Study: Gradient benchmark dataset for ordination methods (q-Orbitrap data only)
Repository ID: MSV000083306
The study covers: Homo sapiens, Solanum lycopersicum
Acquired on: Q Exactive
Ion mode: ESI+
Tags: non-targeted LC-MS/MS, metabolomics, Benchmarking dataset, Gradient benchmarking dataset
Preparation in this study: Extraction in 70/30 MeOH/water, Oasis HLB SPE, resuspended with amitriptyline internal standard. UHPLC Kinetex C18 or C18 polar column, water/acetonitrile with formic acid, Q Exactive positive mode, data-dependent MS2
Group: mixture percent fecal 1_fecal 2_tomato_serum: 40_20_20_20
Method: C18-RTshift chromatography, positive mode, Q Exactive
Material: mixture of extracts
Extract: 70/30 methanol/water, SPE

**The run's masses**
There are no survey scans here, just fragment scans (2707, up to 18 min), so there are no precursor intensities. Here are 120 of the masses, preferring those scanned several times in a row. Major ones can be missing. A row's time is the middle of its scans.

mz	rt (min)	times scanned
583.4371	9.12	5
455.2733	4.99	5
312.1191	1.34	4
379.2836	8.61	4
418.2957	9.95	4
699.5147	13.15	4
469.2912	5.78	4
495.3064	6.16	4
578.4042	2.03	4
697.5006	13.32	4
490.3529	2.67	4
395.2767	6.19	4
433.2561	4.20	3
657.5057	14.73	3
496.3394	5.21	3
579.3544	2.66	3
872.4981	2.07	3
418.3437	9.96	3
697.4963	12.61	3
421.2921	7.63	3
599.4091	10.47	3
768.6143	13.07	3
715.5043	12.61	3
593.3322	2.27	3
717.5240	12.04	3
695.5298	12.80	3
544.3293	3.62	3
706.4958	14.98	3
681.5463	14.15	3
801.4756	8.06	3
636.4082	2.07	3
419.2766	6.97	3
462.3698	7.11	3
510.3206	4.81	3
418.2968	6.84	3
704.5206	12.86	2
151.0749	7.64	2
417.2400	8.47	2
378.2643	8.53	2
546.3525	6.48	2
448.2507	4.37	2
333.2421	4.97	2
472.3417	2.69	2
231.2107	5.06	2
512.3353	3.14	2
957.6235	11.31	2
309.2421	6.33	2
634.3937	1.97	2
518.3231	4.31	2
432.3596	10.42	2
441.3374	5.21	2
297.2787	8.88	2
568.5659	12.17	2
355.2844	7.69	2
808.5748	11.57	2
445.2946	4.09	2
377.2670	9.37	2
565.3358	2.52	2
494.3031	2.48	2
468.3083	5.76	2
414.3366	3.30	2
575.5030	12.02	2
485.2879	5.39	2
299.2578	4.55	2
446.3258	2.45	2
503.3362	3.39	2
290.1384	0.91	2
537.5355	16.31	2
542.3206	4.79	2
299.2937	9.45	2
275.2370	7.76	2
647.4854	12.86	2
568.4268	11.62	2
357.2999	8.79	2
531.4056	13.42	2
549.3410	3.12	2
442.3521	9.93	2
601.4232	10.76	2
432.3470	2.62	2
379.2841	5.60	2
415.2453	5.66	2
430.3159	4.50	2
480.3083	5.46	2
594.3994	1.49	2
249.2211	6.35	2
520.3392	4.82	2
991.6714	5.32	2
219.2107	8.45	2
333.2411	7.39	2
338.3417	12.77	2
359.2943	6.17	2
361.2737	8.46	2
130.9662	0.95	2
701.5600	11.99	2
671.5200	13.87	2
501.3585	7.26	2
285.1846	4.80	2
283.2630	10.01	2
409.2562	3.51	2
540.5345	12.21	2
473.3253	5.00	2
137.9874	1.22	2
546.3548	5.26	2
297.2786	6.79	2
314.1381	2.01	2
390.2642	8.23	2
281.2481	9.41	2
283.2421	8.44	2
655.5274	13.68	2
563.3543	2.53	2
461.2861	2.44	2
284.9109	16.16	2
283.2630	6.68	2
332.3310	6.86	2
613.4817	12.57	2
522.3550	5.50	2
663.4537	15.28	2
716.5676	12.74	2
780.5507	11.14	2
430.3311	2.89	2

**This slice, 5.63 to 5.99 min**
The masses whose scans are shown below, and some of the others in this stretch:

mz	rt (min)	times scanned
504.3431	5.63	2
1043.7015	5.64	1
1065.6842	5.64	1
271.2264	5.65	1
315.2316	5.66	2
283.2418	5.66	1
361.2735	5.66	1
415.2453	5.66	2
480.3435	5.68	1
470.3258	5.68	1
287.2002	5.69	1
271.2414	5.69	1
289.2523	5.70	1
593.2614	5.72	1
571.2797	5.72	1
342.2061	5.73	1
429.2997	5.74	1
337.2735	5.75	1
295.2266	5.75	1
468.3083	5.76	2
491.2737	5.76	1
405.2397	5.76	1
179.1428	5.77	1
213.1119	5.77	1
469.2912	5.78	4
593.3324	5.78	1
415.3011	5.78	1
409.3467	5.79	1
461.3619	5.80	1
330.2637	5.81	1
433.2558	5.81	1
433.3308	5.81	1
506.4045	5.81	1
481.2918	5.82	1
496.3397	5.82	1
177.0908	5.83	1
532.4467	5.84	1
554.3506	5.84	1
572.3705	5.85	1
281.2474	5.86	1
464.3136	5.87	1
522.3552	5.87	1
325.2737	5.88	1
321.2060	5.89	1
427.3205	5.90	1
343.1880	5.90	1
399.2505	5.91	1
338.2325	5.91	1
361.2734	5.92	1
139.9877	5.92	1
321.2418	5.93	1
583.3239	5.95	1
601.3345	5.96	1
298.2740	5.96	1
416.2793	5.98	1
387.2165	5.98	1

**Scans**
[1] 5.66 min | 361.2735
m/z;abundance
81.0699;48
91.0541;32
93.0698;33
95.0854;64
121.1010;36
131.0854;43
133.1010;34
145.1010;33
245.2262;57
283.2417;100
Ion formula C23H37O3+; adduct and structure open.

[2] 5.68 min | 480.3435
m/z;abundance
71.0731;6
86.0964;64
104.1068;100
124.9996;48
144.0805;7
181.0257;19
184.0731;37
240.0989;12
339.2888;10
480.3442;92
Likely formula C24H50NO6P ([M+H]+, ion C24H51NO6P+). Class: Glycerophospholipids.

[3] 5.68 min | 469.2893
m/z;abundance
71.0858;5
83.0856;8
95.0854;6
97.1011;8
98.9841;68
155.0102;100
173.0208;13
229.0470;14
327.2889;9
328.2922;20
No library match. No confident formula. Low-mass fragments fit 97.1011 C7H13+, 95.0854 C7H11+, 83.0856 C6H11+, 71.0858 C5H11+.

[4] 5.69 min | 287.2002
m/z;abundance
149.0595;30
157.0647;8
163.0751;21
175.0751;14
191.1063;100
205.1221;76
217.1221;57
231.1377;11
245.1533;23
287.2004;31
Ion formula C19H27O2+; adduct and structure open. Class: Prenol lipids.

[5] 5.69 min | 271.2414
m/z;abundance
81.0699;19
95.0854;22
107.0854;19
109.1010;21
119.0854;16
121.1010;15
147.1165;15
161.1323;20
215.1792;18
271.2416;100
Ion formula C20H31+; adduct and structure open.

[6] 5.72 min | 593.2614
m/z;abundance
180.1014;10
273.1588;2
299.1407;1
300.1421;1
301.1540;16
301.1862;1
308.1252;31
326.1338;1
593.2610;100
Best ion formula, uncertain: C34H38N2NaO6+.

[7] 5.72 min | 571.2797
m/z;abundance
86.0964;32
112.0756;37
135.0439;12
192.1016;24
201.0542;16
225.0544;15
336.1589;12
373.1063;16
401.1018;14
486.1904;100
Likely formula C34H38N2O6 ([M+H]+, ion C34H39N2O6+). Class: Benzodioxoles.
Possible structures for C34H38N2O6 [M+H]+ (probability):
- 0.14 O=C(C1C=CC(c2ccc3c(c2)OCO3)C(C=Cc2ccc3c(c2)OCO3)C1C(=O)N1CCCCC1)N1CCCCC1
- 0.05 O=C(C1C=CC(c2ccc3c(c2)OCO3)C(C(=O)N2CCCCC2)C1C=Cc1ccc2c(c1)OCO2)N1CCCCC1
- 0.03 O=C(C=CC1C(C(=O)N2CCCCC2)C(C=Cc2ccc3c(c2)OCO3)C1c1ccc2c(c1)OCO2)N1CCCCC1
- 0.03 O=C(C=CC1C(C(=O)N2CCCCC2)C=CC(c2ccc3c(c2)OCO3)C1c1ccc2c(c1)OCO2)N1CCCCC1
- 0.75 none of these

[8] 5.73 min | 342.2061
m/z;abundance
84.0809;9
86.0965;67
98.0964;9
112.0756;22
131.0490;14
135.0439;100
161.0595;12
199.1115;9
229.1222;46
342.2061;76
Ion formula C21H28NO3+; adduct and structure open. Class: Benzodioxoles.

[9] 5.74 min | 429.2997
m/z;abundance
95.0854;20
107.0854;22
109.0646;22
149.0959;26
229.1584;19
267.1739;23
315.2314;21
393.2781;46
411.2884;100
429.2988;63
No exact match. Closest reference: (2alpha,3beta,5alpha,8xi,14xi,25S)-2,3-Dihydroxyspirost-9(11)-en-12-one, CC1CCC2(OC1)OC1CC3C4=C(CC(=O)C3(C)C1C2C)C1(C)CC(O)C(O)CC1CC4 ([M+H]+ 445.2949), shifted by -15.9949 (-O). So [M+H]+ of C27H40O4. The formula is firmer than the structure.

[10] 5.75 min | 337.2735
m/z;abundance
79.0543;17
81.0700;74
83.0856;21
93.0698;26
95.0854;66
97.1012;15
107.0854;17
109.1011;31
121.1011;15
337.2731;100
Likely formula C21H38O4 ([M+H-H2O]+, ion C21H37O3+).

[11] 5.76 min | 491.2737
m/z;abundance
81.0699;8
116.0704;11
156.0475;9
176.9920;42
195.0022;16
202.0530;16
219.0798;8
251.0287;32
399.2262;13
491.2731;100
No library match. No confident formula. Low-mass fragments fit 116.0704 C5H10NO2+, 81.0699 C6H9+.

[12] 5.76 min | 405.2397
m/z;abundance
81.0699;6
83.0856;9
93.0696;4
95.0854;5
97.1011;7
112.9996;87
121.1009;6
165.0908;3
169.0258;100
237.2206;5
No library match. Tentative formulas, best first: C20H38O6P+, score 0.45. Low-mass fragments fit 97.1011 C7H13+, 95.0854 C7H11+, 83.0856 C6H11+, 81.0699 C6H9+.

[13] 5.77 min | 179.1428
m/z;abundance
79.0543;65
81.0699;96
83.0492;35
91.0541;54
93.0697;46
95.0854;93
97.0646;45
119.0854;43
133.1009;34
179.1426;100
Ion formula C12H19O+; adduct and structure open.

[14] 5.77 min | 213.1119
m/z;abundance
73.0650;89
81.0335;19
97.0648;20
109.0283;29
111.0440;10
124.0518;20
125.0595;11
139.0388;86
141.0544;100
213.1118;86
Ion formula C11H17O4+; adduct and structure open.

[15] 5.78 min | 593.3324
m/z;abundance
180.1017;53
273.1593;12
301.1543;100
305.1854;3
Ion formula C33H45N4O6+; adduct and structure open. Class: Tetrapyrroles and derivatives.

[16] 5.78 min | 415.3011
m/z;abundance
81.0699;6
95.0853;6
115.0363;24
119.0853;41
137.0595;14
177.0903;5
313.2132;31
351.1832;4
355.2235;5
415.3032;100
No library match. No confident formula. Low-mass fragments fit 119.0853 C9H11+, 95.0853 C7H11+, 81.0699 C6H9+.

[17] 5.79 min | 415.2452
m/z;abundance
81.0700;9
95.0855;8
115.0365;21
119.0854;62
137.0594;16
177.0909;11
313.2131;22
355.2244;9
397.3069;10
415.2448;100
Likely formula C23H36O5 ([M+Na]+, ion C23H36NaO5+).

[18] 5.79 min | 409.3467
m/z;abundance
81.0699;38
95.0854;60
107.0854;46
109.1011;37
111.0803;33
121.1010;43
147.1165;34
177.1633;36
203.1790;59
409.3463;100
Ion formula C29H45O+; adduct and structure open.

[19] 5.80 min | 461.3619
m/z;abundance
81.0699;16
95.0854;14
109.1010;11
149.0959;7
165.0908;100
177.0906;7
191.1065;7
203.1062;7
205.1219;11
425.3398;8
Ion formula C29H49O4+; adduct and structure open. Class: Prenol lipids.

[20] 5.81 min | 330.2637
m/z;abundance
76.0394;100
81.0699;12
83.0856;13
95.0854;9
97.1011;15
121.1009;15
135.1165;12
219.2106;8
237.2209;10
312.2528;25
Likely formula C18H35NO4 ([M+H]+, ion C18H36NO4+). Class: Carboxylic acids and derivatives.

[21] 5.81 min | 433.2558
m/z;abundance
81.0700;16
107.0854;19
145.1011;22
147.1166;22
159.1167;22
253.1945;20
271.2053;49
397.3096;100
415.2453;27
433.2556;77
Best ion formula, uncertain: C23H38NaO6+. A better scan would help confirm this.

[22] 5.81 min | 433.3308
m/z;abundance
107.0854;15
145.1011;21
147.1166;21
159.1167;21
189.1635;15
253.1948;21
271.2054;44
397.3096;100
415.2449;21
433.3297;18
Ion formula C27H45O4+; adduct and structure open. Class: Steroids and steroid derivatives.

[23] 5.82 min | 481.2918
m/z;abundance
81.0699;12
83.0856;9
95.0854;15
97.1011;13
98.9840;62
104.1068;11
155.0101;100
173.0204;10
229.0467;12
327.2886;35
Tentatively the lipid LPG O-17:2 (C23H45O8P, [M+H]+).

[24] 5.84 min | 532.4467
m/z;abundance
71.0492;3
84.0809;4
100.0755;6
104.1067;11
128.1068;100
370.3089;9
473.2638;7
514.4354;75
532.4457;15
Likely formula C32H57N3O3 ([M+H]+, ion C32H58N3O3+).

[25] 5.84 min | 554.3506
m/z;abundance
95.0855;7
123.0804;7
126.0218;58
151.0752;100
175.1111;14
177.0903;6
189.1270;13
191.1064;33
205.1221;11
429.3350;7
Likely formula C30H51NO6S ([M+H]+, ion C30H52NO6S+). Class: Prenol lipids.
Possible structures for C30H51NO6S [M+H]+ (probability):
- 0.20 Cc1c(O)cc2c(c1C)OC(C)(CCCC(C)CCCC(C)CCCC(C)C(=O)NCCS(=O)(=O)O)CC2 (in silico)
- 0.80 none of these

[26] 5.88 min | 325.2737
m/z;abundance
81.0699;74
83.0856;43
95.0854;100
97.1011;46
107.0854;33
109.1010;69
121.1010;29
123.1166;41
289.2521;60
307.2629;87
Ion formula C20H37O3+; adduct and structure open.

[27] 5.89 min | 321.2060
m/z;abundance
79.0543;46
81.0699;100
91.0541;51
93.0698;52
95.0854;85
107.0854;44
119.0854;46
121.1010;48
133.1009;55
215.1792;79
Ion formula C19H29O4+; adduct and structure open.

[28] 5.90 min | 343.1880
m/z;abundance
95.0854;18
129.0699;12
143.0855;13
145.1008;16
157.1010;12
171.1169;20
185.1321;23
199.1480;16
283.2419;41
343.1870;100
Ion formula C19H28NaO4+; adduct and structure open. This ion alone may not settle the call.

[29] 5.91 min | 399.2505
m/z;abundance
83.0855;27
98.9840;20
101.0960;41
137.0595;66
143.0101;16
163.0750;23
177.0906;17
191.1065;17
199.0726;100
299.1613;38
Likely Tri(butoxyethyl)phosphate, CCCCOCCOP(=O)(OCCOCCCC)OCCOCCCC (C18H39O7P, [M+H]+).
Possible structures for C18H39O7P [M+H]+ (probability):
- 0.84 Tri(butoxyethyl)phosphate, CCCCOCCOP(=O)(OCCOCCCC)OCCOCCCC
- 0.16 none of these

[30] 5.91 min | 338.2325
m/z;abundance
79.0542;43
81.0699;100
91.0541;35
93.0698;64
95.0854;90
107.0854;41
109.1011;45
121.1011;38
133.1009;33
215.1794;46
Likely formula C19H28O4 ([M+NH4]+, ion C19H32NO4+).
Possible structures for C19H28O4 [M+NH4]+ (probability):
- 0.35 C#CCCCCCCCCCC=C1CC(COC(C)=O)OC1=O
- 0.04 CC(=O)OC1CCC2C3CCC4OC(=O)CCC4C3CCC12C
- 0.03 C#CC=CCCCCCCCCC1C(=O)OC(C)C1OC(C)=O (in silico)
- 0.58 none of these

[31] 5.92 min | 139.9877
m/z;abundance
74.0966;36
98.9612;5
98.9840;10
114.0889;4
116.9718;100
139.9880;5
Likely inorganic or metal-containing ion.

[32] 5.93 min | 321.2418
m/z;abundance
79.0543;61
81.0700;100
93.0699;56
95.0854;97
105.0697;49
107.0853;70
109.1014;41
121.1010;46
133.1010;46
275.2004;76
Tentatively the lipid FA 18:4;O ethyl ester (C20H32O3, [M+H]+).

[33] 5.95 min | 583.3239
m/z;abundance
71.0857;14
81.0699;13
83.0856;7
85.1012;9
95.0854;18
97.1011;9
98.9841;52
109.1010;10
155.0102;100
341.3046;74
Tentatively the lipid LPI 18:0 (C27H53O12P, [M+H-H2O]+).

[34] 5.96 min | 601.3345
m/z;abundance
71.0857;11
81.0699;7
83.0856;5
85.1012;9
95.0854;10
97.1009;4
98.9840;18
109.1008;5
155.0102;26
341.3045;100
Elutes with scan 33, and the two masses fit one molecule, C27H53O12P, as [M+H-H2O]+ there and [M+H]+ here. Lipid LPI 18:0 (C27H53O12P, [M+H]+); chains and positions are not fixed.

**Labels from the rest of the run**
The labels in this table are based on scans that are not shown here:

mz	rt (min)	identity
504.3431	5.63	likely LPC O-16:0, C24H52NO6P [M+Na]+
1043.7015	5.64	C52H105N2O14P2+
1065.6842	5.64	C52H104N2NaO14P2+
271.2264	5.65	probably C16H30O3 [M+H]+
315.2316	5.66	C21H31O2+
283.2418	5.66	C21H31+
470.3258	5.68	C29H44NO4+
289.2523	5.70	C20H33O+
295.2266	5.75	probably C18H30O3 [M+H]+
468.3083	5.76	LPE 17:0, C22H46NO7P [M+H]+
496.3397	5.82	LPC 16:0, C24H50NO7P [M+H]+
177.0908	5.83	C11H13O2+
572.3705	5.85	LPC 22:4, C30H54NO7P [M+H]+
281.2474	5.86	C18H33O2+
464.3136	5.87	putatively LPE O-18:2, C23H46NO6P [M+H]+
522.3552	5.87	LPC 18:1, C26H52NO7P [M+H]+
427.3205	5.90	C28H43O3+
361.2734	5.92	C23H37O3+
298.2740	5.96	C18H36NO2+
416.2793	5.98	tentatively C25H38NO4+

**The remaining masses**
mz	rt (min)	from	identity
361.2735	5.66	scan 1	C23H37O3+
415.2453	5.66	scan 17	probably C23H36O5 [M+Na]+
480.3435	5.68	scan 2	probably C24H50NO6P [M+H]+
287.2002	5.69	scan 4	C19H27O2+
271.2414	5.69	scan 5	C20H31+
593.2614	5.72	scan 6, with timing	probably [M+Na]+ of the molecule that gives 571.2797 (C34H38N2O6)
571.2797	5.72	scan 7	probably C34H38N2O6 [M+H]+
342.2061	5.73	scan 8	C21H28NO3+
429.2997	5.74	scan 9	probably C27H40O4 [M+H]+
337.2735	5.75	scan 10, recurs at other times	probably C21H38O4 [M+H-H2O]+ (perhaps background, or a peak's tail)
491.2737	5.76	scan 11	no label
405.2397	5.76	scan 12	no label
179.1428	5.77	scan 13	C12H19O+
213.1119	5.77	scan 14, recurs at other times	C11H17O4+ (perhaps background, or a peak's tail)
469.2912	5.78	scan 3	no label
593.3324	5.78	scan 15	C33H45N4O6+
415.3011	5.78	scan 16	no label
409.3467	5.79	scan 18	C29H45O+
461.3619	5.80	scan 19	C29H49O4+
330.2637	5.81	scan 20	probably C18H35NO4 [M+H]+
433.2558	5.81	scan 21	tentatively C23H38NaO6+
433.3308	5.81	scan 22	C27H45O4+
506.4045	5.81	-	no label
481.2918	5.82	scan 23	tentatively LPG O-17:2, C23H45O8P [M+H]+
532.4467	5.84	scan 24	probably C32H57N3O3 [M+H]+
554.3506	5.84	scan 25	probably C30H51NO6S [M+H]+
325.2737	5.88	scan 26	C20H37O3+
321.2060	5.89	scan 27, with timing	probably [M+H]+ of the molecule that gives 338.2325 (C19H28O4)
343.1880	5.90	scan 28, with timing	probably [M+Na]+ of the molecule that gives 338.2325 (C19H28O4)
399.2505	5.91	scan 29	likely Tri(butoxyethyl)phosphate, C18H39O7P [M+H]+, usually a lab contaminant
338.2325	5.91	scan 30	probably C19H28O4 [M+NH4]+
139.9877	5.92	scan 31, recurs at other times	probably an inorganic or metal-containing ion (perhaps background, or a peak's tail)
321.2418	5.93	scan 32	tentatively FA 18:4;O ethyl ester, C20H32O3 [M+H]+
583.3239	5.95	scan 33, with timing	probably [M+H-H2O]+ of the molecule that gives 601.3345 (LPI 18:0)
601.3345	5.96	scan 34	LPI 18:0, C27H53O12P [M+H]+
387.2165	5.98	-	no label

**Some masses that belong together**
- At 5.72 min, 2 masses probably come from one molecule, C34H38N2O6: 571.2797 [M+H]+ and 593.2614 [M+Na]+.
- At 5.91 min, 3 masses probably come from one molecule, C19H28O4: 338.2325 [M+NH4]+, 321.2060 [M+H]+ and 343.1880 [M+Na]+.
- At 5.96 min, 2 masses probably come from one molecule, LPI 18:0 (C27H53O12P): 601.3345 [M+H]+ and 583.3239 [M+H-H2O]+.